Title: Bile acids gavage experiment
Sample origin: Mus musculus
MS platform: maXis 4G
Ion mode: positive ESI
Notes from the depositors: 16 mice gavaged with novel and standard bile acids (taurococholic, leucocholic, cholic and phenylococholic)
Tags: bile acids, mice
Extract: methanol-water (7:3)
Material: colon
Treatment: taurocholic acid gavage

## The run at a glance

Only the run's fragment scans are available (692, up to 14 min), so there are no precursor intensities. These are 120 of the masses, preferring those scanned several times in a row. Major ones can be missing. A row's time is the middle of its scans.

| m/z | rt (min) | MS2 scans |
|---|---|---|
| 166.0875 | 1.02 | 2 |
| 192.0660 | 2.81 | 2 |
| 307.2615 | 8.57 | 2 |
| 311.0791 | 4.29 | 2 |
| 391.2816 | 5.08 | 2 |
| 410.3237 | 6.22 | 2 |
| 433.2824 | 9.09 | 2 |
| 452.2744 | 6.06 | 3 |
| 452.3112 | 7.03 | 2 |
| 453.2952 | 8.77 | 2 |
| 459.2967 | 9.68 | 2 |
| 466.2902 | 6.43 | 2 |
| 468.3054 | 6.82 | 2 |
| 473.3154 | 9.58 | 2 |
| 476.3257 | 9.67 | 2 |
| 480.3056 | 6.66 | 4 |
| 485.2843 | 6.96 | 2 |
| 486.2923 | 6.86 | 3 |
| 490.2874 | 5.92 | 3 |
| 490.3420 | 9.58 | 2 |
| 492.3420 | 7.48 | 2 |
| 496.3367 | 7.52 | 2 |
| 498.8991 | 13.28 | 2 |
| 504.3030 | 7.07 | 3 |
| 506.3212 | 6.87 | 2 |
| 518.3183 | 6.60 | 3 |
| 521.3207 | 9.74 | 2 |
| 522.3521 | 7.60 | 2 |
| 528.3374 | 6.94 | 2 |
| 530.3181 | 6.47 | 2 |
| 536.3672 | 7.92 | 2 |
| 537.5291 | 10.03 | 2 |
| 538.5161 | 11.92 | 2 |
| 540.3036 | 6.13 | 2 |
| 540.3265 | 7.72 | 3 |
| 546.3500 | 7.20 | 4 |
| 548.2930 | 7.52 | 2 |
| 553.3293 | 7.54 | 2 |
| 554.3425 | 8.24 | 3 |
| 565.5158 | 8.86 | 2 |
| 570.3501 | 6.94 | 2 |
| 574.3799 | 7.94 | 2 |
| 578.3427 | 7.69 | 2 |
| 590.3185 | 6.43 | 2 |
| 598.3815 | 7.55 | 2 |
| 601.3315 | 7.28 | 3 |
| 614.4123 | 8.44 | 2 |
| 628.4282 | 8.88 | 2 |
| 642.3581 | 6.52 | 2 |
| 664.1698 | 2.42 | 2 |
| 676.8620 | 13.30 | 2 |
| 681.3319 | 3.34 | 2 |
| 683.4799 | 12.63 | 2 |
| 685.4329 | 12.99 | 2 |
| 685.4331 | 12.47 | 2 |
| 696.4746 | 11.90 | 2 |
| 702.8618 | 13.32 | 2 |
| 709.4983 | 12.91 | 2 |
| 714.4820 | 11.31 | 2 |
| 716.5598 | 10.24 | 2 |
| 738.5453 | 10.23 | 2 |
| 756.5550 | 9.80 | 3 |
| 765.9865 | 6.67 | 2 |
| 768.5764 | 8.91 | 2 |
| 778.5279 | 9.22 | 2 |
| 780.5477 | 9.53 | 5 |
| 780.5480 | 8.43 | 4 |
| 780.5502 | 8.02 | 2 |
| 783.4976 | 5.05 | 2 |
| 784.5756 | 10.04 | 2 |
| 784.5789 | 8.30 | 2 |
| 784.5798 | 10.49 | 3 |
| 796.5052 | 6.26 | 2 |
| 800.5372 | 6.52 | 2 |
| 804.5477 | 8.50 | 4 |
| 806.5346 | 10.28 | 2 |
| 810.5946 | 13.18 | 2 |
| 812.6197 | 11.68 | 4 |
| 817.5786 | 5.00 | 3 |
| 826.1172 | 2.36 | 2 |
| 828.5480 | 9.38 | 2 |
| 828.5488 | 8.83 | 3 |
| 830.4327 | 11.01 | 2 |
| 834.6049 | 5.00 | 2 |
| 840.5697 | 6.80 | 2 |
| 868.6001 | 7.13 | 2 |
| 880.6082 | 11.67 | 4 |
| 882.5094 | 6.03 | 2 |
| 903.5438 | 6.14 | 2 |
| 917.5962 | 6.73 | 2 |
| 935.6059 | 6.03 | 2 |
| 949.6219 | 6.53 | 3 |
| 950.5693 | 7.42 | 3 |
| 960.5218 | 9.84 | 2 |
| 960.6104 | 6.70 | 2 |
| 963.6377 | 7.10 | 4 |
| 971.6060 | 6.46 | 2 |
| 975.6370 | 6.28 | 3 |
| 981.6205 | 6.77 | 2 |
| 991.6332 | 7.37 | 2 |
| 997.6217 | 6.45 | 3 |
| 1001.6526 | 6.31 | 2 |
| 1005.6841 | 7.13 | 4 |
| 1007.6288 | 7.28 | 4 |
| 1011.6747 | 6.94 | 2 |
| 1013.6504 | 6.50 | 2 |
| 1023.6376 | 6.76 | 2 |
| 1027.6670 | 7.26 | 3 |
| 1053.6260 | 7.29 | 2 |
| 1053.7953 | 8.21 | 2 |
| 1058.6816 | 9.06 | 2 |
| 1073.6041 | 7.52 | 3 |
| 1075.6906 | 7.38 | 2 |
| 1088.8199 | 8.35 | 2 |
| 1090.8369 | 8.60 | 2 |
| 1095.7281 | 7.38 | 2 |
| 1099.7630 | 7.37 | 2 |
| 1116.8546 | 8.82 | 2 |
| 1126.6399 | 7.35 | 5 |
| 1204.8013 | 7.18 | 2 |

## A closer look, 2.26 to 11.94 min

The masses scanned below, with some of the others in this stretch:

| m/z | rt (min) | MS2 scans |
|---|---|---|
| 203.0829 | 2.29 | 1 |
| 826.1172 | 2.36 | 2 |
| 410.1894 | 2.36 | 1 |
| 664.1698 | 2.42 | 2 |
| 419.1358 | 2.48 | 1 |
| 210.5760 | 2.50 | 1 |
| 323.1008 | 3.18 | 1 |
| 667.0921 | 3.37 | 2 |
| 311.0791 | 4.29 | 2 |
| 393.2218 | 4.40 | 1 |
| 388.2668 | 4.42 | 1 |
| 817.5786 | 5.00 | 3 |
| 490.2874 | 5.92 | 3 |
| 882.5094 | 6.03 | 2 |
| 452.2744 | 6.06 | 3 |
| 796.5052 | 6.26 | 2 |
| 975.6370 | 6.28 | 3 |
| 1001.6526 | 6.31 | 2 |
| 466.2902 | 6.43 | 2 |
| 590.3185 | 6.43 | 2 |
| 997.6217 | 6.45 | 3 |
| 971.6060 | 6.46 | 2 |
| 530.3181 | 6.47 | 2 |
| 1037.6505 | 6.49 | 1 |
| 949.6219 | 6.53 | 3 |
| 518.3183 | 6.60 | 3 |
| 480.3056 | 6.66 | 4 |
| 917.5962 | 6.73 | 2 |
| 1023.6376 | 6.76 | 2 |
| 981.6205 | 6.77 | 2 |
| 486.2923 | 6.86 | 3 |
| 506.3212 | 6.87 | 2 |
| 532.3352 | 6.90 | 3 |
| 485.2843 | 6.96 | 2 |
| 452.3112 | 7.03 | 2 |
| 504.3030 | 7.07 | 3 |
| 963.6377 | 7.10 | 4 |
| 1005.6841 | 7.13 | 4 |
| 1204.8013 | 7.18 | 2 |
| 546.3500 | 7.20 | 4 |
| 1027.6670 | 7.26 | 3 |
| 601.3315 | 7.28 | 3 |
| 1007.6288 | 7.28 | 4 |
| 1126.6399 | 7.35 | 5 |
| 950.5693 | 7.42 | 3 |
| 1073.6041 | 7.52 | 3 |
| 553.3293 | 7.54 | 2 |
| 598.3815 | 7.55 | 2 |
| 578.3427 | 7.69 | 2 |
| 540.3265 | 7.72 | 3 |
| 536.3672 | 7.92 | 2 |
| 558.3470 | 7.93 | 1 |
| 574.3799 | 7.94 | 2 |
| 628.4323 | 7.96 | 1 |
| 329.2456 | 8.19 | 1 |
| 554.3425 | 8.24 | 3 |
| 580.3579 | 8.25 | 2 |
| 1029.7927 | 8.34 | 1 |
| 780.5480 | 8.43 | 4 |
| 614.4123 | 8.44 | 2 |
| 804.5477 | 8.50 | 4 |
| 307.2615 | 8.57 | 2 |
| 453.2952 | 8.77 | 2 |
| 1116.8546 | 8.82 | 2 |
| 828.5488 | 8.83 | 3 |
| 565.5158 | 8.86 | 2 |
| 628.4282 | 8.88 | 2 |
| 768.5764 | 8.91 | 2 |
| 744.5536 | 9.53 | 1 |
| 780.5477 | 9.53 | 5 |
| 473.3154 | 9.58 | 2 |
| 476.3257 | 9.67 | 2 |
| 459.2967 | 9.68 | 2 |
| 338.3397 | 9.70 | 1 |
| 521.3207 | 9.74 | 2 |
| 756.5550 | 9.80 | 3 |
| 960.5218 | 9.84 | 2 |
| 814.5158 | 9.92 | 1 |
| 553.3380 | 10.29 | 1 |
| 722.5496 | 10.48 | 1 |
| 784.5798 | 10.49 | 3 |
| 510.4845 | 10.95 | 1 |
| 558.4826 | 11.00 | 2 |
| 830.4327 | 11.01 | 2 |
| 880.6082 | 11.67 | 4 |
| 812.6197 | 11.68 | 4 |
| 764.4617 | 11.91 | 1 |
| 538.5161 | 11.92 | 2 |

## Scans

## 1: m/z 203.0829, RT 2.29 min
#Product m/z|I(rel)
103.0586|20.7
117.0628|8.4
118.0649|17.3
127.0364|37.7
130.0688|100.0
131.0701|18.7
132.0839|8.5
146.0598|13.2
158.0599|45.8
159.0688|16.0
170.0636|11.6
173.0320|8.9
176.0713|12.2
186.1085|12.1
Low-mass fragments fit 118.0649 C8H8N+.

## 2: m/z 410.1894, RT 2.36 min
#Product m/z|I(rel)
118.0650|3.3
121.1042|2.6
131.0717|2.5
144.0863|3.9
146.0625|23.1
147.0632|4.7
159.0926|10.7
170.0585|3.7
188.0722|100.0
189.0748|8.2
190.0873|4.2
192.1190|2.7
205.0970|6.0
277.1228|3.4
Ion formula probably C22H25N4O4+. What was isolated is the M+1 isotope of that ion.

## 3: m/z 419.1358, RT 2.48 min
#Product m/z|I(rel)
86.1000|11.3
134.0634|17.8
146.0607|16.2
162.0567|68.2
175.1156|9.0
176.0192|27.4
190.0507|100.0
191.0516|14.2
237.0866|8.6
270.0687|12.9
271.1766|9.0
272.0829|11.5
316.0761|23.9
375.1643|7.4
Ion formula probably C19H23N4O5S+. Confidence 0.52.
Assigned peaks:
  m/z 316.0761 C15H14N3O3S+ loss of C4H9NO2
  m/z 272.0829 C17H10N3O+
  m/z 270.0687 C14H12N3OS+ loss of C5H11NO4
  m/z 237.0866 C11H13N2O4+ loss of C8H10N2OS
  m/z 190.0507 C10H8NO3+
  m/z 146.0607 C9H8NO+
  m/z 134.0634 C5H12NOS+

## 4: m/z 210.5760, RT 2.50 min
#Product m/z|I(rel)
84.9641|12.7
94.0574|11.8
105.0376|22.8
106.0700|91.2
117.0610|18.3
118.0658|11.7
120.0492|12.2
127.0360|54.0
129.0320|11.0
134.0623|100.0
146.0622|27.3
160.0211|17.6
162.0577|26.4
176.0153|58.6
Unknown.

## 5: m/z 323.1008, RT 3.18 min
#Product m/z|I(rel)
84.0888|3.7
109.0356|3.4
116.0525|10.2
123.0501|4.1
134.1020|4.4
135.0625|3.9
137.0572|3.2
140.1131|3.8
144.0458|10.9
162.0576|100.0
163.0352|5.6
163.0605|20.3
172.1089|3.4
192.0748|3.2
Ion formula probably C18H15N2O4+. Another ion of the same compound would help confirm this. Some main peaks are unassigned, so the spectrum may be mixed.

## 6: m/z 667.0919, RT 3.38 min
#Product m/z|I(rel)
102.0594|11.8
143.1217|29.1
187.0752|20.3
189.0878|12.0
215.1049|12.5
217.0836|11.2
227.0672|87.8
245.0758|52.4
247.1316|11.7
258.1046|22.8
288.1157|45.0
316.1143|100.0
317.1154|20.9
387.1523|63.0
No annotation.

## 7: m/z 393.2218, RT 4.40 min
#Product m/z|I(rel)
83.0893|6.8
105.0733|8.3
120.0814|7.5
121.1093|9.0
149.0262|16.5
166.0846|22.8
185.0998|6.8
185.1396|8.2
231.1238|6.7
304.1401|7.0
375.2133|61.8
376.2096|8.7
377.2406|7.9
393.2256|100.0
Losses from the precursor: H2O to 375.2133. Low-mass fragments fit 120.0814 C8H10N+.

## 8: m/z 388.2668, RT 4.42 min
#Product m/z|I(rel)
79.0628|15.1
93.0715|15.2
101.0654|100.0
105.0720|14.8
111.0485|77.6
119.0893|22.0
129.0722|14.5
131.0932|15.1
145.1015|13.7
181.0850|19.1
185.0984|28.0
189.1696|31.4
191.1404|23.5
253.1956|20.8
Ion formula probably C20H38NO6+. Some main peaks are unassigned, so the spectrum may be mixed.

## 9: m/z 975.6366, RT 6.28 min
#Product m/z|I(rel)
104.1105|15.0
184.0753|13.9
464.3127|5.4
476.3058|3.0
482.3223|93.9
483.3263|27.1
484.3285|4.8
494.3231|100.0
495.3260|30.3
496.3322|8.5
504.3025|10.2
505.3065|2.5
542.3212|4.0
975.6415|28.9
Ion formula probably C45H98N2NaO14P2+. Another ion of the same compound would help confirm this. Confidence 0.53.
Assigned peaks:
  m/z 975.6415 C45H98N2NaO14P2+ (precursor)
  m/z 184.0753 C12H10NO+

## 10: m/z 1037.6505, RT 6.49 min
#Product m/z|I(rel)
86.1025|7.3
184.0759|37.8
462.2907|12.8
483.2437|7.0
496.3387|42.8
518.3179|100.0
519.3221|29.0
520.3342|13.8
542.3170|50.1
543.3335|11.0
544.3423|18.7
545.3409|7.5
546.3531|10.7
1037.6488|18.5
Likely the lipid LPC 17:1 or its isomer PC O-17:1 (C25H50NO7P, [2M+Na]+). Another ion of the same compound would help confirm this. Confidence 0.71.
Assigned peaks:
  m/z 1037.6488 C50H100N2NaO14P2+ (precursor)
  m/z 184.0759 C12H10NO+

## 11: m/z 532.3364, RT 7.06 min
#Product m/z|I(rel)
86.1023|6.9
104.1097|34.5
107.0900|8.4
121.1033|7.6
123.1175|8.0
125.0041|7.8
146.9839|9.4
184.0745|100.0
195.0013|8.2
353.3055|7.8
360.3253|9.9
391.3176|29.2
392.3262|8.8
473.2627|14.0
Ion formula C27H51NO7P+; adduct and structure open.

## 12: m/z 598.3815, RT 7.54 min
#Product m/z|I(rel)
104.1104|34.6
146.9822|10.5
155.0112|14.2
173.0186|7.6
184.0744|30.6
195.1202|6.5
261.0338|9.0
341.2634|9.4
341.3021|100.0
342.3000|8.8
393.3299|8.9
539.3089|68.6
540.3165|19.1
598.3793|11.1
Ion formula probably C30H58NNaO7P+.

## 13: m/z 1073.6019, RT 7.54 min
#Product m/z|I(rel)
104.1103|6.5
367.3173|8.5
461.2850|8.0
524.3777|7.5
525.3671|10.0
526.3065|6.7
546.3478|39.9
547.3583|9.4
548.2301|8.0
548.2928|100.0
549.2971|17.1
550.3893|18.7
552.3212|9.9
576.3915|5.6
Ion formula C48H96N2NaO18P2+; adduct and structure open. Another ion of the same compound would help confirm this. Some main peaks are unassigned, so the spectrum may be mixed.

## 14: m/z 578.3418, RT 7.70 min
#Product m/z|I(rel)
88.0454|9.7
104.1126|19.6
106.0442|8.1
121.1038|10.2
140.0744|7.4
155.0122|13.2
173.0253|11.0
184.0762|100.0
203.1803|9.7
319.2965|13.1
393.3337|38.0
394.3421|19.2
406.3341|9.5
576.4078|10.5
Ion formula probably C28H53NO9P+. Confidence 0.55. Class: Glycerophospholipids.
Assigned peaks:
  m/z 203.1803 C15H23+
  m/z 184.0762 C12H10NO+

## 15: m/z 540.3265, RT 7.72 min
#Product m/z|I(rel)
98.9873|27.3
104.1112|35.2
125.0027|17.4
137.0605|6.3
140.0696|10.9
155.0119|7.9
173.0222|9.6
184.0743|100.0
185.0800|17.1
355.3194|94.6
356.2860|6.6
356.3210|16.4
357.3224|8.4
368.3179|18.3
Tentatively the lipid LPS 19:0 (C25H50NO9P, [M+H]+). Confidence 0.64.
Assigned peaks:
  m/z 368.3179 C22H42NO3+ loss of C3H9O6P
  m/z 355.3194 C22H43O3+ loss of C3H8NO6P
  m/z 184.0743 C5H15NO4P+
  m/z 140.0696 C7H10NO2+
  m/z 137.0605 C8H9O2+

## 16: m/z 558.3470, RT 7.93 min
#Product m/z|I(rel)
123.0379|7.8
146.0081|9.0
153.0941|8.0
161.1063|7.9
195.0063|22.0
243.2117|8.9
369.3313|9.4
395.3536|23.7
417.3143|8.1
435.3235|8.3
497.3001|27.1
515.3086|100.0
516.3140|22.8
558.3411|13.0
Likely the lipid LPE 22:1 (C27H54NO7P, [M+Na]+). A better scan would help confirm this. Confidence 0.71.
Assigned peaks:
  m/z 515.3086 C25H49NaO7P+ loss of C2H5N
  m/z 497.3001 C25H47NaO6P+ loss of C2H7NO
  m/z 435.3235 C23H48O5P+ loss of C4H6NNaO2
  m/z 417.3143 C23H46O4P+ loss of C4H8NNaO3
  m/z 395.3536 C25H47O3+ loss of C2H7NNaO4P
  m/z 243.2117 C18H27+

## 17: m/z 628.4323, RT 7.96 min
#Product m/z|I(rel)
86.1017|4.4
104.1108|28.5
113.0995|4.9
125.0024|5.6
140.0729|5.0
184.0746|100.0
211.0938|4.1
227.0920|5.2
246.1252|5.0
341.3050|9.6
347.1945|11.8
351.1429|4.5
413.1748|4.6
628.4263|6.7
Ion formula probably C34H63NO7P+. A better scan would help confirm this.

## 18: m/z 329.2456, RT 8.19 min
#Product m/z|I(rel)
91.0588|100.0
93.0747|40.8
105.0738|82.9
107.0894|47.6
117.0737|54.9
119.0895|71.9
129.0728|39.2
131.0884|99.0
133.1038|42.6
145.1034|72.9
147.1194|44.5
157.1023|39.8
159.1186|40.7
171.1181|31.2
Ion formula C22H33O2+; adduct and structure open. A better scan would help confirm this. Some main peaks are unassigned, so the spectrum may be mixed.

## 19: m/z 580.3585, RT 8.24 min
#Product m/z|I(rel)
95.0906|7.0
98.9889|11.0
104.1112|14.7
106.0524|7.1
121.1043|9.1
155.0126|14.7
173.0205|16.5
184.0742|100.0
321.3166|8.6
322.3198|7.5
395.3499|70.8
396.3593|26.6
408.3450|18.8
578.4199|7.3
Ion C28H55NO9P+, likely [M+H]+ of C28H54NO9P; structure open. Confidence 0.74. Class: Glycerophospholipids. A better scan would help confirm this.
Assigned peaks:
  m/z 321.3166 C22H41O+
  m/z 184.0742 C5H15NO4P+
  m/z 173.0205 C3H10O6P+

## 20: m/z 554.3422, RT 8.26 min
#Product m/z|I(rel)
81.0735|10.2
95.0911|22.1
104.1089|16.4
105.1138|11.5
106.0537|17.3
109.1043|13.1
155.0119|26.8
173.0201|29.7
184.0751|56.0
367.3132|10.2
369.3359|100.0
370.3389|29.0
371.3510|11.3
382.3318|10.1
Likely the lipid LPS 20:0 (C26H52NO9P, [M+H]+). Confidence 0.78.
Assigned peaks:
  m/z 382.3318 C23H44NO3+ loss of C3H9O6P
  m/z 371.3510 C23H47O3+ loss of C3H6NO6P
  m/z 369.3359 C23H45O3+ loss of C3H8NO6P
  m/z 184.0751 C12H10NO+
  m/z 173.0201 C3H10O6P+

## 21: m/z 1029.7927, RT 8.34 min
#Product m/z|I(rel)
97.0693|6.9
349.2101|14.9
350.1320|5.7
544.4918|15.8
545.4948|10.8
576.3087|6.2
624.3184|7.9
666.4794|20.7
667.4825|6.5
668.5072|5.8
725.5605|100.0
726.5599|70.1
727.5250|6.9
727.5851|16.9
Ion formula probably C61H110N2O8P+. Confidence 0.52.
Assigned peaks:
  m/z 726.5599 C45H77NO4P+
  m/z 576.3087 C31H47NO7P+

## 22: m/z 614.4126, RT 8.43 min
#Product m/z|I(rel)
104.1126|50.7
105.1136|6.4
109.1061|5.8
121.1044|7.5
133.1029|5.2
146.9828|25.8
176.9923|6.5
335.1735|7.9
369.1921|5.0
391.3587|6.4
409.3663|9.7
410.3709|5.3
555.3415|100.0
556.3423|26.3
Likely the lipid LPC 23:1 (C31H62NO7P, [M+Na]+). Confidence 0.82.
Assigned peaks:
  m/z 555.3415 C28H53NaO7P+ loss of C3H9N
  m/z 391.3587 C26H47O2+
  m/z 176.9923 C3H7NaO5P+
  m/z 146.9828 C2H5NaO4P+

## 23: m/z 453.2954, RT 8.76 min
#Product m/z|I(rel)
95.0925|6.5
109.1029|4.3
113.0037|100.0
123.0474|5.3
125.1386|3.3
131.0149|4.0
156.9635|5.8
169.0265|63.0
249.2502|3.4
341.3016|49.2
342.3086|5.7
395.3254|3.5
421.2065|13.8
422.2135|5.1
Ion formula probably C22H46O7P+. A better scan would help confirm this. Some main peaks are unassigned, so the spectrum may be mixed.

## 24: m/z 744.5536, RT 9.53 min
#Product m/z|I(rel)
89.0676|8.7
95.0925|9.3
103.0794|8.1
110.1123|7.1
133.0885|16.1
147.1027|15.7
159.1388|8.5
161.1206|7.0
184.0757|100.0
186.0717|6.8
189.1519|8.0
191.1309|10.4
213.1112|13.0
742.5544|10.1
Ion formula C41H79NO8P+; adduct and structure open. Confidence 0.92. Class: Glycerophospholipids. A better scan would help confirm this.
Assigned peaks:
  m/z 213.1112 C11H17O4+
  m/z 191.1309 C12H17NO+•
  m/z 184.0757 C12H10NO+
  m/z 159.1388 C9H19O2+

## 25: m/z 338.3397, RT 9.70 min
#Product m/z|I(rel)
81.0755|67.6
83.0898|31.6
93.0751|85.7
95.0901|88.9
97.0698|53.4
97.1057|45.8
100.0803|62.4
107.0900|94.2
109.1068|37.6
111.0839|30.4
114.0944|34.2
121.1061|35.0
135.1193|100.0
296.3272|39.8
Ion formula C22H44NO+; adduct and structure open. Some main peaks are unassigned, so the spectrum may be mixed.

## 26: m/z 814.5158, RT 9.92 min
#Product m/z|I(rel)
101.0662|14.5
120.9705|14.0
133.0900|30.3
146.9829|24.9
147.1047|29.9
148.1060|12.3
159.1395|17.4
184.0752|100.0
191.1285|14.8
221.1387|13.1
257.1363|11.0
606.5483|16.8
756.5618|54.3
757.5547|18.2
Ion formula probably C43H77NO11P+. A better scan would help confirm this. Confidence 0.78.
Assigned peaks:
  m/z 606.5483 C38H72NO4+
  m/z 191.1285 C9H19O4+
  m/z 184.0752 C12H10NO+
  m/z 147.1047 C10H13N+•

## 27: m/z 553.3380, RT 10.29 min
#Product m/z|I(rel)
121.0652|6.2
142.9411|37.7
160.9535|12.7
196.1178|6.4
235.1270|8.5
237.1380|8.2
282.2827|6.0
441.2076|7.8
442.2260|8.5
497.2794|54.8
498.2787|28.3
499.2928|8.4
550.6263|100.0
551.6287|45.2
Losses from the precursor: C4H8 to 497.2794. Low-mass fragments fit 121.0652 C8H9O+.

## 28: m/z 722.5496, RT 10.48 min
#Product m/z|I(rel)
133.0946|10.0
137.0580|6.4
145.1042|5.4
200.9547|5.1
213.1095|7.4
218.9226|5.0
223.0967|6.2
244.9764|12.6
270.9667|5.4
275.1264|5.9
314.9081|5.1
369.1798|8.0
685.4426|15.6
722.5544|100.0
Ion formula C40H77NNaO8+; adduct and structure open. Another ion of the same compound would help confirm this.

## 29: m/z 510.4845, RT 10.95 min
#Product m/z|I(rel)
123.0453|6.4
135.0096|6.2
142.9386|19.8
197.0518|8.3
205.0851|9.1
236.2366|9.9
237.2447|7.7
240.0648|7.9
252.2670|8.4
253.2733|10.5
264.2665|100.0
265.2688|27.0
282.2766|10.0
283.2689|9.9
Ion formula C32H64NO3+; adduct and structure open.

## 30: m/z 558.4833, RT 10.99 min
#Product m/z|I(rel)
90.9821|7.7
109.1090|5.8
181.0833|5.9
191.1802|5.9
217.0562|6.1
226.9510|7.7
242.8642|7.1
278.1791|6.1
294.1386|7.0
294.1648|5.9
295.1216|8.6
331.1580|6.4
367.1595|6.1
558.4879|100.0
Ion formula probably C34H65NNaO3+. Another ion of the same compound would help confirm this.

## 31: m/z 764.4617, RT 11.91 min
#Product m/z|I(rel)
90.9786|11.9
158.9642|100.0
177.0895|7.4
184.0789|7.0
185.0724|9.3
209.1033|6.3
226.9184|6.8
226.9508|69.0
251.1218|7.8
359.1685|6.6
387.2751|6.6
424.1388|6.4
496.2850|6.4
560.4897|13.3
No annotation.

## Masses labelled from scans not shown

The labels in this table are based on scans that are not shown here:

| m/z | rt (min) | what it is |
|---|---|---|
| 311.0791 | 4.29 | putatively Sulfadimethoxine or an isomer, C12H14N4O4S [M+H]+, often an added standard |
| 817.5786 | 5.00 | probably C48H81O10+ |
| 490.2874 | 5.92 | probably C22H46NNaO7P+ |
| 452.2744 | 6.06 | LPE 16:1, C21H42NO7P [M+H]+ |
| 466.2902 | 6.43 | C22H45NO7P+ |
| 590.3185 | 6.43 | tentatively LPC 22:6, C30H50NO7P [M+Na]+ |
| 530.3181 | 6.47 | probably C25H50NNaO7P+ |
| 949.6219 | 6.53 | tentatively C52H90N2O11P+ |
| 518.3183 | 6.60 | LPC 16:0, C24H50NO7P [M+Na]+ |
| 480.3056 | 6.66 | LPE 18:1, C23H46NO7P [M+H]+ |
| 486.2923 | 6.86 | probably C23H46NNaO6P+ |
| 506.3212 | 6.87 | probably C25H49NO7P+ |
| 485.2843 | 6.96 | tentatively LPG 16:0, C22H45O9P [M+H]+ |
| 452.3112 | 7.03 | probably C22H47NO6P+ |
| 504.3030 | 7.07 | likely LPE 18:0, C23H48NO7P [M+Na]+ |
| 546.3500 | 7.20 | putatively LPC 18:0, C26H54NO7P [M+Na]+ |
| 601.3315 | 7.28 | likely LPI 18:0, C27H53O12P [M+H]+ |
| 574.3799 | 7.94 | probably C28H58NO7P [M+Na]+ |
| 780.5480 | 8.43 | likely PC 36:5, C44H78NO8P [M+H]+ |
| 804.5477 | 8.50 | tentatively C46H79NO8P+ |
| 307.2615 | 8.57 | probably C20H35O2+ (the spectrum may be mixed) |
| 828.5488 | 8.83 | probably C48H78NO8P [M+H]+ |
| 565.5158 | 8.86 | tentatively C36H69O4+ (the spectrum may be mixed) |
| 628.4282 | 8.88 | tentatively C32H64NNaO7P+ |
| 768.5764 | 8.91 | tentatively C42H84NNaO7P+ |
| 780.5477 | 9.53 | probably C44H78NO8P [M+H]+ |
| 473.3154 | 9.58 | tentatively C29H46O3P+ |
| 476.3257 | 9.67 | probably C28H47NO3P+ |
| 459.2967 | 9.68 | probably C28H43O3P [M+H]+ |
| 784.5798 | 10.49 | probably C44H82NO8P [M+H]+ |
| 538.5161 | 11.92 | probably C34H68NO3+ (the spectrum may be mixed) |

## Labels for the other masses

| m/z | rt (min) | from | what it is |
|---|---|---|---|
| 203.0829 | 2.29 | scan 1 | not assigned |
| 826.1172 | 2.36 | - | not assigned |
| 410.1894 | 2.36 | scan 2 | perhaps an isotope peak of C22H25N4O4+ |
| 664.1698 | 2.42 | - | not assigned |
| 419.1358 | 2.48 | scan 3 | tentatively C19H23N4O5S+ |
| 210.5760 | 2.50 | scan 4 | not assigned |
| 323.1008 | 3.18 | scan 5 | tentatively C18H15N2O4+ (the spectrum may be mixed) |
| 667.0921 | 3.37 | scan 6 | not assigned |
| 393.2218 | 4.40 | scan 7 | not assigned |
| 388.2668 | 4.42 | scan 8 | tentatively C20H38NO6+ (the spectrum may be mixed) |
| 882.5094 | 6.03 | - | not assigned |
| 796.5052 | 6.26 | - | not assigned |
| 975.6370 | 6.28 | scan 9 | tentatively C45H98N2NaO14P2+ |
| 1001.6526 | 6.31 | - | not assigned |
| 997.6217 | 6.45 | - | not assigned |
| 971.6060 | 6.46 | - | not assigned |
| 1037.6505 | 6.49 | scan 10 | likely LPC 17:1 or its isomer PC O-17:1, C25H50NO7P [2M+Na]+ |
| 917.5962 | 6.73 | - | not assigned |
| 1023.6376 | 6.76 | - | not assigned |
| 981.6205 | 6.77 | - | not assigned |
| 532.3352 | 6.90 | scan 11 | probably C27H51NO7P+ |
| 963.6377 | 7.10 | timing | probably [2M+H]+ of the molecule that gives 504.3030 (likely LPE 18:0) |
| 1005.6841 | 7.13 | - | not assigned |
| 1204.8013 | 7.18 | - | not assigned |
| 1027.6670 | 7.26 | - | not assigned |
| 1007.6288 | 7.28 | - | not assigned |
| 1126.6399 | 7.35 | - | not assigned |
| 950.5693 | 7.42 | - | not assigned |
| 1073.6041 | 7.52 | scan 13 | probably C48H96N2NaO18P2+ (the spectrum may be mixed) |
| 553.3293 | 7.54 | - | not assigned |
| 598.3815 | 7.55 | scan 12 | tentatively C30H58NNaO7P+ |
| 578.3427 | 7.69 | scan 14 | tentatively C28H53NO9P+ |
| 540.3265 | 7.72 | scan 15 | tentatively LPS 19:0, C25H50NO9P [M+H]+ |
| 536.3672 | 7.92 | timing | probably [M+H]+ of the molecule that gives 558.3470 (likely LPE 22:1) |
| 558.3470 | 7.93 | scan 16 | likely LPE 22:1, C27H54NO7P [M+Na]+ |
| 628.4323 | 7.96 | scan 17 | tentatively C34H63NO7P+ |
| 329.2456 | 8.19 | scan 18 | probably C22H33O2+ (the spectrum may be mixed) |
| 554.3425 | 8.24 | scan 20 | likely LPS 20:0, C26H52NO9P [M+H]+ |
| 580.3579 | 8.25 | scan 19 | probably C28H54NO9P [M+H]+ |
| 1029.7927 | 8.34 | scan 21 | tentatively C61H110N2O8P+ |
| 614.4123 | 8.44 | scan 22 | likely LPC 23:1, C31H62NO7P [M+Na]+ |
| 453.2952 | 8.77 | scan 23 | tentatively C22H46O7P+ (the spectrum may be mixed) |
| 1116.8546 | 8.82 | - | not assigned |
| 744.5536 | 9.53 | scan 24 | probably C41H79NO8P+ |
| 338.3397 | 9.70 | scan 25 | probably C22H44NO+ (the spectrum may be mixed) |
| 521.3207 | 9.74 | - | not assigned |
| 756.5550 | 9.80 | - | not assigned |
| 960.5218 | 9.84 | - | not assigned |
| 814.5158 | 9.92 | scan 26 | tentatively C43H77NO11P+ |
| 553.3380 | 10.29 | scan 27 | not assigned |
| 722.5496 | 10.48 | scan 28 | probably C40H77NNaO8+ |
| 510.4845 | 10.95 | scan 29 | probably C32H64NO3+ |
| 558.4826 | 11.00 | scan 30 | tentatively C34H65NNaO3+ |
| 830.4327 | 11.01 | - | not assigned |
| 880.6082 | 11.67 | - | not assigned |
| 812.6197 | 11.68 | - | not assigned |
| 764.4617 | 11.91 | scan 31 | not assigned |

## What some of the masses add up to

- At 7.07 min, 2 masses probably come from one molecule, likely LPE 18:0 (C23H48NO7P): 504.3030 [M+Na]+ and 963.6377 [2M+H]+.
- At 7.93 min, 2 masses probably come from one molecule, likely LPE 22:1 (C27H54NO7P): 558.3470 [M+Na]+ and 536.3672 [M+H]+.